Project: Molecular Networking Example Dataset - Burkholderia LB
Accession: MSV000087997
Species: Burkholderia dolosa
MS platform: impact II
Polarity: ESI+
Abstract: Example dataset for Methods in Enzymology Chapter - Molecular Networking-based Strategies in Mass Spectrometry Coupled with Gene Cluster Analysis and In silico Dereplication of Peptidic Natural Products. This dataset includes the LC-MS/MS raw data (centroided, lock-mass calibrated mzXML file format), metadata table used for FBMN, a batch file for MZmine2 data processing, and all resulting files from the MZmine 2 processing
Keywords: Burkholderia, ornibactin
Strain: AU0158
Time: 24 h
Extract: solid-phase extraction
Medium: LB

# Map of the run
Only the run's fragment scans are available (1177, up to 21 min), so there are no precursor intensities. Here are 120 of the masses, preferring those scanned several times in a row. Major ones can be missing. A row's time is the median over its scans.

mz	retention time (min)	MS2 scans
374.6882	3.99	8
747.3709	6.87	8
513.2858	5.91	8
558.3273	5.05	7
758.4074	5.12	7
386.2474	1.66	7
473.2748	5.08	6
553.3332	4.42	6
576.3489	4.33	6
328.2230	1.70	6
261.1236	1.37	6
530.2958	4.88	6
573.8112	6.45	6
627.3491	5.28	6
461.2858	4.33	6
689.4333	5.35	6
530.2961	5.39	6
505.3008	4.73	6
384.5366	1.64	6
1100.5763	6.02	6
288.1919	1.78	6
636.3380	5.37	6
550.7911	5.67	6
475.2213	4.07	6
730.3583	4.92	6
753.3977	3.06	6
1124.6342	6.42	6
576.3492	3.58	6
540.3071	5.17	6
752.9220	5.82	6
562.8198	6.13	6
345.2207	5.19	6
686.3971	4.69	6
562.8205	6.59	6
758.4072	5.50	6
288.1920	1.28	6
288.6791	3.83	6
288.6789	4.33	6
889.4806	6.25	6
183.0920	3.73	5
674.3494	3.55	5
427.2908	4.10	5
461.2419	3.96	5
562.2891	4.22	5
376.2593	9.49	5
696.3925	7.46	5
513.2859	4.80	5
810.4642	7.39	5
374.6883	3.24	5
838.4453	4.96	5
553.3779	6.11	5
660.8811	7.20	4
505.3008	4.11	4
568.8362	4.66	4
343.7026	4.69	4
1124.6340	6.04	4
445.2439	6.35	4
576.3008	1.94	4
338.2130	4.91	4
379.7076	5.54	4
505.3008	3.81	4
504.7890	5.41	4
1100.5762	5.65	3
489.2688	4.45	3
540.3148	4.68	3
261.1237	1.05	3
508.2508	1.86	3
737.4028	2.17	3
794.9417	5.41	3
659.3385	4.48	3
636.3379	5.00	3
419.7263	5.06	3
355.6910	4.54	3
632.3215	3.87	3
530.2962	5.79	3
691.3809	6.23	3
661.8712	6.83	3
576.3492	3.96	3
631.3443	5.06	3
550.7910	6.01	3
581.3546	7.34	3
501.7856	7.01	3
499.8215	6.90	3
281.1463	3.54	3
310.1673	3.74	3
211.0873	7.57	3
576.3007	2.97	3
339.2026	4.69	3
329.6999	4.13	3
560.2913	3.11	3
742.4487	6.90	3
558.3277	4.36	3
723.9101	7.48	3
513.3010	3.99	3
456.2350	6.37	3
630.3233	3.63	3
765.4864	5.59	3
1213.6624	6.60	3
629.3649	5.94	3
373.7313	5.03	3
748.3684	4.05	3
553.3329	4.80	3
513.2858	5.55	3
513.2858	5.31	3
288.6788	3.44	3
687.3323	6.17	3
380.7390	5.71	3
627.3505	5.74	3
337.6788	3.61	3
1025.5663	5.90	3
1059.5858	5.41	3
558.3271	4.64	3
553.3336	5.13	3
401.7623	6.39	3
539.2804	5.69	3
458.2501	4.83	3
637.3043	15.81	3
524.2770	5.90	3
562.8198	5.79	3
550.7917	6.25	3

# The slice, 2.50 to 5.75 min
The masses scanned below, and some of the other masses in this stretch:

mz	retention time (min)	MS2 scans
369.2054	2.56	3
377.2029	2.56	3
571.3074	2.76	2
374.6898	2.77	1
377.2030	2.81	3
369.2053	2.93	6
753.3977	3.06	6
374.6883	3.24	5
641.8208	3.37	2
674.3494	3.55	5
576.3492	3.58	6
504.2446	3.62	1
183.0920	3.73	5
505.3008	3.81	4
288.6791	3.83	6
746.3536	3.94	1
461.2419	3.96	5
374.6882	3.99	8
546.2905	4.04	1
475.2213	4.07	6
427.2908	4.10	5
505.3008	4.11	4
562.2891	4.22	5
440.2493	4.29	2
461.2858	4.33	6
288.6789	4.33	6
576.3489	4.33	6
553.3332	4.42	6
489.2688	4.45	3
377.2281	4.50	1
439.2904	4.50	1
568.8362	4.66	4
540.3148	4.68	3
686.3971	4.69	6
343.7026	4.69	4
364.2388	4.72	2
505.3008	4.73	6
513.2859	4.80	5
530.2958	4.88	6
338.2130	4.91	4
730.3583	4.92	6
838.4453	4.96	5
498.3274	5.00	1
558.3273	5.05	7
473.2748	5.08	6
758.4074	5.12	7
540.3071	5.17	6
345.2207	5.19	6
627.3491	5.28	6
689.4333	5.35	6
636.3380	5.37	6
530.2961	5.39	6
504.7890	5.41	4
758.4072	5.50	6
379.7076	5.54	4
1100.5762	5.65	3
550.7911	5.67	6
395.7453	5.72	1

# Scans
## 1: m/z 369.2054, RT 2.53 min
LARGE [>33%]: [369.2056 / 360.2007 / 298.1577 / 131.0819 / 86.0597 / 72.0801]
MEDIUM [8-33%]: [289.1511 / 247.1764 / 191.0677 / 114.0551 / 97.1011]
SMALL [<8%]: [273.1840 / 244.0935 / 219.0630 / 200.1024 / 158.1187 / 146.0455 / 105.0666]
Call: Low-mass fragments fit 131.0819 C5H11N2O2+, 114.0551 C5H8NO2+, 97.1011 C7H13+, 86.0597 C4H8NO+, 72.0801 C4H10N+. No formula scored well. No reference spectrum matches.

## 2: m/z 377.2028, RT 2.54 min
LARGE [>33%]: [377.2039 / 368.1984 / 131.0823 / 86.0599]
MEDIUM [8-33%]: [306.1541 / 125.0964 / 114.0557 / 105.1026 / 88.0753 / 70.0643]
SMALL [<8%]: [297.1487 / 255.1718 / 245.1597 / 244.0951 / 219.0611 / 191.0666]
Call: Mass differences fit C5H8O4 to 245.1597. Low-mass fragments fit 125.0964 C8H13O+, 114.0557 C5H8NO2+, 105.1026 C4H13N2O+, 88.0753 C4H10NO+, 86.0599 C4H8NO+. No formula scored well. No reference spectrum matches.

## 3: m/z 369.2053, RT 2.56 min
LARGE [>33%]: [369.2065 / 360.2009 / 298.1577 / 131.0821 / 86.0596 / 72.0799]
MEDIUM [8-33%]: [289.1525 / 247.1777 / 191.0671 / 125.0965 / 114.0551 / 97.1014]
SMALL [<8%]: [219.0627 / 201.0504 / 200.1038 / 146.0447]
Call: Low-mass fragments fit 125.0965 C8H13O+, 114.0551 C5H8NO2+, 97.1014 C7H13+, 86.0596 C4H8NO+. No formula scored well. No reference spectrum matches.

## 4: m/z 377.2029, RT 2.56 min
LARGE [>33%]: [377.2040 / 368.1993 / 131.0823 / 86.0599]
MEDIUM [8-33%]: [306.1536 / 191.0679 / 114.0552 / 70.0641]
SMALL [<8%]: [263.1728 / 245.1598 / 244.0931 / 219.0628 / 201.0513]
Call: Mass differences fit C5H8O4 to 245.1598. Low-mass fragments fit 114.0552 C5H8NO2+, 86.0599 C4H8NO+. No formula scored well. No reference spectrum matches.

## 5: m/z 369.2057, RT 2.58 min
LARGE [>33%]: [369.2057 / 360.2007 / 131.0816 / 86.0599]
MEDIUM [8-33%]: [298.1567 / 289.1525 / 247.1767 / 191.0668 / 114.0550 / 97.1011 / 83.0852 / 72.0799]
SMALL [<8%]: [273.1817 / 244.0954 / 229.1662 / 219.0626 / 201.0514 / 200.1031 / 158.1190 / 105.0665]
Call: Low-mass fragments fit 131.0816 C5H11N2O2+, 114.0550 C5H8NO2+, 97.1011 C7H13+, 86.0599 C4H8NO+, 83.0852 C6H11+. No formula scored well. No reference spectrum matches.

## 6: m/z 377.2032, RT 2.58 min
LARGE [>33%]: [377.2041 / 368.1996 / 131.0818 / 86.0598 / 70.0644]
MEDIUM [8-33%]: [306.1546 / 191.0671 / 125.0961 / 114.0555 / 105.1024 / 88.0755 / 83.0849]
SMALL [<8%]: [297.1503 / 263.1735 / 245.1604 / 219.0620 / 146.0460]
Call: Low-mass fragments fit 131.0818 C5H11N2O2+, 114.0555 C5H8NO2+, 105.1024 C4H13N2O+, 88.0755 C4H10NO+, 86.0598 C4H8NO+, 83.0849 C6H11+, 70.0644 C4H8N+. Often a marker: 70.0644 (proline immonium); isomers are possible. No formula scored well. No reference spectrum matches.

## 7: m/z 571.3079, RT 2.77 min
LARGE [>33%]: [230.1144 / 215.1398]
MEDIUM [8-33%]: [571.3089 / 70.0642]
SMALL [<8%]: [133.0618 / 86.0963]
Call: Tentative composition C25H43N6O9+. Estimated probability 0.78.
Peak formulas, by exact mass: m/z 86.0963 C5H12N+; m/z 133.0618 C4H9N2O3+; m/z 215.1398 C10H19N2O3+; m/z 230.1144 C9H16N3O4+; m/z 571.3089 C25H43N6O9+ precursor

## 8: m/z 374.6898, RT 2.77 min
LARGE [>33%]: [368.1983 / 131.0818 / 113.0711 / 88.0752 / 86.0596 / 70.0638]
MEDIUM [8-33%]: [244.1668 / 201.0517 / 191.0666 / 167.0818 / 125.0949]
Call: Low-mass fragments fit 131.0818 C5H11N2O2+, 113.0711 C5H9N2O+, 88.0752 C4H10NO+, 86.0596 C4H8NO+. No formula scored well. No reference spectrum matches.

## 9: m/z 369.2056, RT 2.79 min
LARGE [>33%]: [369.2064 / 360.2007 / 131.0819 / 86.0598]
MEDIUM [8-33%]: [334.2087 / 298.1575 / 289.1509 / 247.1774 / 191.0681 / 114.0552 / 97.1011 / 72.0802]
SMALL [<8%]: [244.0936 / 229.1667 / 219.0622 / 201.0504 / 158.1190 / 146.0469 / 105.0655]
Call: Low-mass fragments fit 131.0819 C5H11N2O2+, 114.0552 C5H8NO2+, 105.0655 C3H9N2O2+, 97.1011 C7H13+, 86.0598 C4H8NO+, 72.0802 C4H10N+. No formula scored well. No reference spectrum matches.

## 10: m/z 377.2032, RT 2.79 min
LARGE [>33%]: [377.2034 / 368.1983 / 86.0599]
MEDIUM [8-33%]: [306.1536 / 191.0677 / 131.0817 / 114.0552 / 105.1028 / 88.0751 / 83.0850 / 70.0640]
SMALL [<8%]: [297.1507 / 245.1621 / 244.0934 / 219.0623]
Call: Low-mass fragments fit 131.0817 C5H11N2O2+, 114.0552 C5H8NO2+, 105.1028 C4H13N2O+, 88.0751 C4H10NO+, 86.0599 C4H8NO+, 83.0850 C6H11+. No formula scored well. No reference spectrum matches.

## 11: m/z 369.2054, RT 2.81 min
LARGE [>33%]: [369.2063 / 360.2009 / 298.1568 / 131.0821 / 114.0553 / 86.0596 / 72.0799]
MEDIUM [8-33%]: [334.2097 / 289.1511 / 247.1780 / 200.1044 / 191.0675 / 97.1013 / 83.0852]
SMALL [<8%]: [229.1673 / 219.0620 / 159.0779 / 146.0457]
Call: Low-mass fragments fit 114.0553 C5H8NO2+, 97.1013 C7H13+, 86.0596 C4H8NO+, 83.0852 C6H11+. No formula scored well. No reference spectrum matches.

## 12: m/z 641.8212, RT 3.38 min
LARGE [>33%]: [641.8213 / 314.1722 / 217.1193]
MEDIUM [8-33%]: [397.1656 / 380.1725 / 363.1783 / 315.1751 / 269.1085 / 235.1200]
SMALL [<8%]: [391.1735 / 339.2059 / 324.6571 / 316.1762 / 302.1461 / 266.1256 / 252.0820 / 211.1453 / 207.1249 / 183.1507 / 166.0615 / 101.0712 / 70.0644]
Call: Low-mass fragments fit 101.0712 C4H9N2O+, 70.0644 C4H8N+. No formula scored well. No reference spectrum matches.

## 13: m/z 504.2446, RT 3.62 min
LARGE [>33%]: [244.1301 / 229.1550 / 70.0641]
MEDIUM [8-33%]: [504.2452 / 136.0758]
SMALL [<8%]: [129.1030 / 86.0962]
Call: Composition C24H34N5O7+; not identified further. Estimated probability 0.93. Likely class: Polypeptides.
Peak formulas, by exact mass: m/z 86.0962 C5H12N+; m/z 136.0758 C8H10NO+; m/z 229.1550 C11H21N2O3+; m/z 244.1301 C10H18N3O4+; m/z 504.2452 C24H34N5O7+ precursor

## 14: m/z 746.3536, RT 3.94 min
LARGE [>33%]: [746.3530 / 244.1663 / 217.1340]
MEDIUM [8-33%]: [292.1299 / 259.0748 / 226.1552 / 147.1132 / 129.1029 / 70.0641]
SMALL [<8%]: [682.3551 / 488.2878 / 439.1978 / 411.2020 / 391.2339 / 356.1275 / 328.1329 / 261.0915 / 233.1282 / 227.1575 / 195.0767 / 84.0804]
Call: Likely formula C35H51N7O9S ([M+H]+, ion C35H52N7O9S+). Estimated probability 0.92. Likely class: Polypeptides.
Peak formulas, by exact mass: m/z 129.1029 C6H13N2O+; m/z 147.1132 C6H15N2O2+; m/z 195.0767 C9H11N2O3+; m/z 217.1340 C13H17N2O+; m/z 226.1552 C11H20N3O2+; m/z 233.1282 C13H17N2O2+; m/z 244.1663 C11H22N3O3+; m/z 682.3551 C34H48N7O8+ (CH4OS lost); m/z 746.3530 C35H52N7O9S+ precursor
Ranked candidates for C35H51N7O9S [M+H]+: CS(=O)CCC(NC(=O)C1CCC(=O)N1)C(=O)N1CCCC1C(=O)NC(Cc1ccccc1)C(=O)N1CCCC1C(=O)NC(CCCCN)C(=O)O (in silico) 0.21; other 0.79

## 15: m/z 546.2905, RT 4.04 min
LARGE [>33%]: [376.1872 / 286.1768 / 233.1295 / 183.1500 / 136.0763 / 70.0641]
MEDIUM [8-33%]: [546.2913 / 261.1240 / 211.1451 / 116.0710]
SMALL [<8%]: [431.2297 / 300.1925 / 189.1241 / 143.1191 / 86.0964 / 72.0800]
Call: Likely formula C27H39N5O7 ([M+H]+, ion C27H40N5O7+). Estimated probability 1.00. Likely class: Polypeptides.
Peak formulas, by exact mass: m/z 72.0800 C4H10N+; m/z 86.0964 C5H12N+; m/z 116.0710 C5H10NO2+; m/z 136.0763 C8H10NO+; m/z 143.1191 C7H15N2O+; m/z 183.1500 C10H19N2O+; m/z 189.1241 C8H17N2O3+; m/z 211.1451 C11H19N2O2+; m/z 233.1295 C13H17N2O2+; m/z 261.1240 C14H17N2O3+; m/z 286.1768 C13H24N3O4+; m/z 300.1925 C14H26N3O4+; m/z 376.1872 C19H26N3O5+; m/z 431.2297 C22H31N4O5+; m/z 546.2913 C27H40N5O7+ precursor

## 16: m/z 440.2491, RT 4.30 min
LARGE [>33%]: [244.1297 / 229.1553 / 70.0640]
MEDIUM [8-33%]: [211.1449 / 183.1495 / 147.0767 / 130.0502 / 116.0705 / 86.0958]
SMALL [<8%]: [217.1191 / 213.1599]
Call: Likely formula C20H33N5O6 ([M+H]+, ion C20H34N5O6+). Estimated probability 0.96. Likely class: Polypeptides.
Peak formulas, by exact mass: m/z 86.0958 C5H12N+; m/z 116.0705 C5H10NO2+; m/z 130.0502 C5H8NO3+; m/z 147.0767 C5H11N2O3+; m/z 183.1495 C10H19N2O+; m/z 211.1449 C11H19N2O2+; m/z 213.1599 C11H21N2O2+; m/z 229.1553 C11H21N2O3+; m/z 244.1297 C10H18N3O4+
Ranked candidates for C20H33N5O6 [M+H]+: CC(C)C(NC(=O)C1CCCN1)C(=O)N1CCCC1C(=O)NC(CCC(N)=O)C(=O)O (in silico) 0.07; CC(C)C(N)C(=O)N1CCCC1C(=O)N1CCCC1C(=O)NC(CCC(N)=O)C(=O)O (in silico) 0.03; other 0.90

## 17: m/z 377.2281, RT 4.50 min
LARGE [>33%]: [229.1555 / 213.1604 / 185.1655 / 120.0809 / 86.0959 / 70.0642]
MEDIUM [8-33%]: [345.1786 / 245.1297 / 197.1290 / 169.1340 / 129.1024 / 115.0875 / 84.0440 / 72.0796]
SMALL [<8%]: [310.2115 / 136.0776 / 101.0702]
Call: Low-mass fragments fit 169.1340 C9H17N2O+, 120.0809 C8H10N+, 115.0875 C5H11N2O+, 86.0959 C5H12N+, 84.0440 C4H6NO+. Often a marker: 120.0809 (phenylalanine immonium), 86.0959 (leucine or isoleucine immonium); isomers are possible. No formula scored well. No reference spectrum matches.

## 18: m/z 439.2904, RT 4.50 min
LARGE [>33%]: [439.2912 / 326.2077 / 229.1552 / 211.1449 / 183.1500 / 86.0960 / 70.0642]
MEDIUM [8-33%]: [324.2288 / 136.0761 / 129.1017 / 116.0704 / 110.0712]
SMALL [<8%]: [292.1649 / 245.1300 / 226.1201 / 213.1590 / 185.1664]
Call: Likely formula C22H38N4O5 ([M+H]+, ion C22H39N4O5+). Estimated probability 0.97. Likely class: Polypeptides.
Peak formulas, by exact mass: m/z 86.0960 C5H12N+; m/z 110.0712 C5H8N3+; m/z 116.0704 C5H10NO2+; m/z 129.1017 C6H13N2O+; m/z 136.0761 C8H10NO+; m/z 183.1500 C10H19N2O+; m/z 211.1449 C11H19N2O2+; m/z 213.1590 C11H21N2O2+; m/z 229.1552 C11H21N2O3+; m/z 292.1649 C15H22N3O3+; m/z 324.2288 C17H30N3O3+; m/z 326.2077 C16H28N3O4+; m/z 439.2912 C22H39N4O5+ precursor
Ranked candidates for C22H38N4O5 [M+H]+: CC(C)CC(N)C(=O)N1CCCC1C(=O)N1CCCC1C(=O)NC(CC(C)C)C(=O)O 0.04; CCC(C)C(NC(=O)C1CCCN1C(=O)C1CCCN1C(=O)C(N)CC(C)C)C(=O)O (in silico) 0.04; CCC(C)C(N)C(=O)N1CCCC1C(=O)N1CCCC1C(=O)NC(C(=O)O)C(C)CC (in silico) 0.03; CCC(C)C(N)C(=O)N1CCCC1C(=O)N1CCCC1C(=O)NC(CC(C)C)C(=O)O (in silico) 0.03; other 0.86

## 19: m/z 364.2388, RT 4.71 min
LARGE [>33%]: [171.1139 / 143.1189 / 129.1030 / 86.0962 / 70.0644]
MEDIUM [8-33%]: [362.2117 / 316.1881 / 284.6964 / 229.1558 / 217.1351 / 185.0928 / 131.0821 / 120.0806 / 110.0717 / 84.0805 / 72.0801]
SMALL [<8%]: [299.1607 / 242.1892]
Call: Low-mass fragments fit 143.1189 C7H15N2O+, 129.1030 C6H13N2O+, 120.0806 C8H10N+, 86.0962 C5H12N+, 84.0805 C5H10N+, 72.0801 C4H10N+. Often a marker: 86.0962 (leucine or isoleucine immonium), 84.0805 (lysine or pipecolate immonium); isomers are possible. No formula scored well. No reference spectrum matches.

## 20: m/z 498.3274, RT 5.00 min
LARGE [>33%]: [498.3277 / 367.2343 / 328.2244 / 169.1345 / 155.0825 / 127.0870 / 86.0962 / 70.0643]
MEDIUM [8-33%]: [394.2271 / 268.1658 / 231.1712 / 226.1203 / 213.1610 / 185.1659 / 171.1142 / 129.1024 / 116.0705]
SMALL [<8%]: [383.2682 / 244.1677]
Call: Likely formula C24H43N5O6 ([M+H]+, ion C24H44N5O6+). Estimated probability 0.95. Likely class: Polypeptides.
Peak formulas, by exact mass: m/z 70.0643 C4H8N+; m/z 86.0962 C5H12N+; m/z 116.0705 C5H10NO2+; m/z 127.0870 C6H11N2O+; m/z 129.1024 C6H13N2O+; m/z 155.0825 C7H11N2O2+; m/z 169.1345 C9H17N2O+; m/z 185.1659 C10H21N2O+; m/z 213.1610 C11H21N2O2+; m/z 226.1203 C12H18O4+•; m/z 231.1712 C11H23N2O3+; m/z 268.1658 C13H22N3O3+; m/z 328.2244 C16H30N3O4+; m/z 367.2343 C18H31N4O4+; m/z 498.3277 C24H44N5O6+ precursor

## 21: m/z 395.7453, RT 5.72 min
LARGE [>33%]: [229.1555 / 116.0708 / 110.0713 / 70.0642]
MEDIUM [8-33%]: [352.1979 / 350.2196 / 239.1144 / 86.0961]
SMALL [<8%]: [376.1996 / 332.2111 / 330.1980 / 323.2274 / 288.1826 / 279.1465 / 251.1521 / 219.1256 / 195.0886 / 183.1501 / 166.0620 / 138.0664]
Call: Low-mass fragments fit 116.0708 C5H10NO2+, 110.0713 C5H8N3+, 86.0961 C5H12N+. Often a marker: 110.0713 (histidine immonium), 86.0961 (leucine or isoleucine immonium); isomers are possible. No formula scored well. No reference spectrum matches.

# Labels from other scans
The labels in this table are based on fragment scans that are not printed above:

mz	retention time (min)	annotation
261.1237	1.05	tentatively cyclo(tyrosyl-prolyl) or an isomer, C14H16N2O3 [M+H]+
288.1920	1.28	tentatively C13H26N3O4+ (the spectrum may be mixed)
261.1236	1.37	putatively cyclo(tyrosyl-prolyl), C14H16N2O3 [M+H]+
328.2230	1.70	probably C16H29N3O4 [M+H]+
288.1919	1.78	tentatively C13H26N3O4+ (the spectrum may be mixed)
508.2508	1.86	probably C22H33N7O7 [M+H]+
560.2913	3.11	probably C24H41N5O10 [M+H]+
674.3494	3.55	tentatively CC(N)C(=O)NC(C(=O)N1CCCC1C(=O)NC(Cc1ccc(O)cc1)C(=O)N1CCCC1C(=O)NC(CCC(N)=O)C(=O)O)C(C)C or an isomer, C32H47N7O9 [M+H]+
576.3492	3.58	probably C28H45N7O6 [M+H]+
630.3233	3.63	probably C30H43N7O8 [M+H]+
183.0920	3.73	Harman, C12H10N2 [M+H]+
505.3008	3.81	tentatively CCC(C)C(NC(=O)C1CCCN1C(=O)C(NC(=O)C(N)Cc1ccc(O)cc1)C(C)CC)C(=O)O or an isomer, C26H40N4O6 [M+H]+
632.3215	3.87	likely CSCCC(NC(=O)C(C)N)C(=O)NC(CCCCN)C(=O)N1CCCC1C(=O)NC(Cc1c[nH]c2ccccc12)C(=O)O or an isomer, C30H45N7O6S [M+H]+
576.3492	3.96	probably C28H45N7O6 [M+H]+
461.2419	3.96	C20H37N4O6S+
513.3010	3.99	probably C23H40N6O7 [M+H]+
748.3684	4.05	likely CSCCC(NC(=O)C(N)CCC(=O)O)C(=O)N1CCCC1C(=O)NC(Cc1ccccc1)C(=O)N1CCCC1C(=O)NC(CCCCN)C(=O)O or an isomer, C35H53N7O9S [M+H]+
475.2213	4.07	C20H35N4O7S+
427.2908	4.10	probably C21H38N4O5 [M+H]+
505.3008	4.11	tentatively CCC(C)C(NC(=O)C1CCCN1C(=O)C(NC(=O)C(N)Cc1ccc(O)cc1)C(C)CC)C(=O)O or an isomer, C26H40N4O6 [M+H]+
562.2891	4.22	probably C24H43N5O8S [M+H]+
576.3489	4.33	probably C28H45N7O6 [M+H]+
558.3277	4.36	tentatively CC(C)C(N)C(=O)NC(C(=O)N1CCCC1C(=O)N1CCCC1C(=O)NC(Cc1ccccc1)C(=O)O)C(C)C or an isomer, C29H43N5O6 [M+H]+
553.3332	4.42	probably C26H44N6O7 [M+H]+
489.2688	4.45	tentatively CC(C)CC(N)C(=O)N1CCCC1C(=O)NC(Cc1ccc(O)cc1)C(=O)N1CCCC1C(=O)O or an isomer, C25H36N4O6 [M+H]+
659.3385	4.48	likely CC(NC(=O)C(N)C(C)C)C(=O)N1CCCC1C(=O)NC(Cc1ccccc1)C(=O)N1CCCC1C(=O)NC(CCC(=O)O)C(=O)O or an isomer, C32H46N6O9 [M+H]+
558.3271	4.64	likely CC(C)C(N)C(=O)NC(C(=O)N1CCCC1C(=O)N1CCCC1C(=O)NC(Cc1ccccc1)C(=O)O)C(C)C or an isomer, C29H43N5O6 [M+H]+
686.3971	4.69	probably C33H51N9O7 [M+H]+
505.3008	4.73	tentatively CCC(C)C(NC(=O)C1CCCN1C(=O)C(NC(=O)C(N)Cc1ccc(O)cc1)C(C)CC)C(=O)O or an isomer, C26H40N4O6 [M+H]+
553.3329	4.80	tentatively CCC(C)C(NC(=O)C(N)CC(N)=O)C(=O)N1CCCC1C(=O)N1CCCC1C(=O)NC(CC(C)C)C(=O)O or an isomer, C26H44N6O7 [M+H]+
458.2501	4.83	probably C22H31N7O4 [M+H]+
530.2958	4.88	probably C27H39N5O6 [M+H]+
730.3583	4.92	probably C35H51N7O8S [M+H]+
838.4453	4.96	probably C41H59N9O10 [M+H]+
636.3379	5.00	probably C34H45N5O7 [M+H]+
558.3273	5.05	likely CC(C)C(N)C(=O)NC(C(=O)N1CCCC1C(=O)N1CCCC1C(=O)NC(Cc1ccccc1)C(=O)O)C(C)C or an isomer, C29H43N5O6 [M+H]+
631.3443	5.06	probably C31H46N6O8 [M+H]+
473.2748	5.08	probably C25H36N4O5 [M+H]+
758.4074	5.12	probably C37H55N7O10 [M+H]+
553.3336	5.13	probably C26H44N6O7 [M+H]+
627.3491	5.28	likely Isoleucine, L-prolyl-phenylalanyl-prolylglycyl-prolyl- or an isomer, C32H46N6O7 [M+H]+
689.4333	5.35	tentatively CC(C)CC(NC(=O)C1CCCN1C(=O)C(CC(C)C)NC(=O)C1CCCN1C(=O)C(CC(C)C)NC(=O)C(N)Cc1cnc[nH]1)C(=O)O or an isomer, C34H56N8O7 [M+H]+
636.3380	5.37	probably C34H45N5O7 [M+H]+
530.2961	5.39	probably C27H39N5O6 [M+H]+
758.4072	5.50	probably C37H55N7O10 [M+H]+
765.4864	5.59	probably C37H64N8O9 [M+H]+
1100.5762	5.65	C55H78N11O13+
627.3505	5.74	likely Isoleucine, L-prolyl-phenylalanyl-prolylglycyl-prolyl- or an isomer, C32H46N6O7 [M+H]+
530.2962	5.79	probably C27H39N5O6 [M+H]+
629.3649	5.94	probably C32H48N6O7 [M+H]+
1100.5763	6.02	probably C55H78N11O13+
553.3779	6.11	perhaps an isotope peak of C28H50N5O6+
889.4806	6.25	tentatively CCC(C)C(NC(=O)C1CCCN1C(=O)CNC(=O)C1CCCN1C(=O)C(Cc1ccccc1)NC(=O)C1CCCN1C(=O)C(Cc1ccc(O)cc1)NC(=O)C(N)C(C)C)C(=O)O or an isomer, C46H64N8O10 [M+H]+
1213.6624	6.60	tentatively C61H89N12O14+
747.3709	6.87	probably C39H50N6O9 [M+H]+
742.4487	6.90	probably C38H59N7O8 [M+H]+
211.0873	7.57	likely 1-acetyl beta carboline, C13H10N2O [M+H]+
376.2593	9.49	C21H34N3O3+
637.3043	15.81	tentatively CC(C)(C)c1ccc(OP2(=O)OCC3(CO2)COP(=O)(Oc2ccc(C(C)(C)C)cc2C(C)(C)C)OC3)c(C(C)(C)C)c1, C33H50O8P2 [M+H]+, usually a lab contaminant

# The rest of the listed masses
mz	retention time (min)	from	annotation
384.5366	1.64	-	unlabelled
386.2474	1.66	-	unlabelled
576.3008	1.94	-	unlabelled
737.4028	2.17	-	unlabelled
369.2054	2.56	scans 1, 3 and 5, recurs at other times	unlabelled (perhaps background, or a peak's tail)
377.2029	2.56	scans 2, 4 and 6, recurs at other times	unlabelled (perhaps background, or a peak's tail)
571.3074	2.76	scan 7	tentatively C25H43N6O9+
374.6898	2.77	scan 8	unlabelled
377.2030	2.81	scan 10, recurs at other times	unlabelled (perhaps background, or a peak's tail)
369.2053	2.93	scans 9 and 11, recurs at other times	unlabelled (perhaps background, or a peak's tail)
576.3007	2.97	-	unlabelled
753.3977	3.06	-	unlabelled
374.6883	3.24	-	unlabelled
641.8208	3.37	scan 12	unlabelled
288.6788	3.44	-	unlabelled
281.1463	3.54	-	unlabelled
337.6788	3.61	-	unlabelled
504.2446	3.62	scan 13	C24H34N5O7+
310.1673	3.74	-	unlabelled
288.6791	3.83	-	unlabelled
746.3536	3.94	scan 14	probably C35H51N7O9S [M+H]+
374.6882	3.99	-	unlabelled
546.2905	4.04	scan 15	probably C27H39N5O7 [M+H]+
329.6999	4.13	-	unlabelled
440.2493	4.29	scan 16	probably C20H33N5O6 [M+H]+
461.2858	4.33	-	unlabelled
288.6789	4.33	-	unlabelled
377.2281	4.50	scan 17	unlabelled
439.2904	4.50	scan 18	probably C22H38N4O5 [M+H]+
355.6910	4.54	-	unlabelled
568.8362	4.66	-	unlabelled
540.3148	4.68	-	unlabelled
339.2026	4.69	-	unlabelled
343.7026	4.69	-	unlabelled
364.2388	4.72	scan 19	unlabelled
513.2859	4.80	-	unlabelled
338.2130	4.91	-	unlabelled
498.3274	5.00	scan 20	probably C24H43N5O6 [M+H]+
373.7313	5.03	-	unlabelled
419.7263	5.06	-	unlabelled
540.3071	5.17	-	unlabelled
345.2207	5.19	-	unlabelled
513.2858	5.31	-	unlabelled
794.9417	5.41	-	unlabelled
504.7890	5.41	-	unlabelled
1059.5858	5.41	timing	probably [2M+H]+ of the molecule that gives 530.2961 (C27H39N5O6)
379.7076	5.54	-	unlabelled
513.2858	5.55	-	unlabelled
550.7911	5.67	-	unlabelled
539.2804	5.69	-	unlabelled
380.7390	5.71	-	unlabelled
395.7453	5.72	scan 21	unlabelled
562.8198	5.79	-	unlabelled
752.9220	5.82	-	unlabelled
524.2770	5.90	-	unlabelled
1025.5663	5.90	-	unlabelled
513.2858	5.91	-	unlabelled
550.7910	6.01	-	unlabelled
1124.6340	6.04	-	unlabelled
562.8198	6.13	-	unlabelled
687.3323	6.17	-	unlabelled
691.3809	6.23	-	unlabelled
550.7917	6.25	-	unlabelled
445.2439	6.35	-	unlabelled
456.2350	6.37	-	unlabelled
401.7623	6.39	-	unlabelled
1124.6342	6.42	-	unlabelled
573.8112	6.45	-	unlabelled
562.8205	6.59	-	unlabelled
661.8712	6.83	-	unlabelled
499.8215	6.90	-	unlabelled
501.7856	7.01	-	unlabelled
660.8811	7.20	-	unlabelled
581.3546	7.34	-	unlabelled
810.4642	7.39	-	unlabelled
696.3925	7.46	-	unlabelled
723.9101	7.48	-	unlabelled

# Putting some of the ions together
- At 5.39 min, 2 masses probably come from one molecule, C27H39N5O6: 530.2961 [M+H]+ and 1059.5858 [2M+H]+.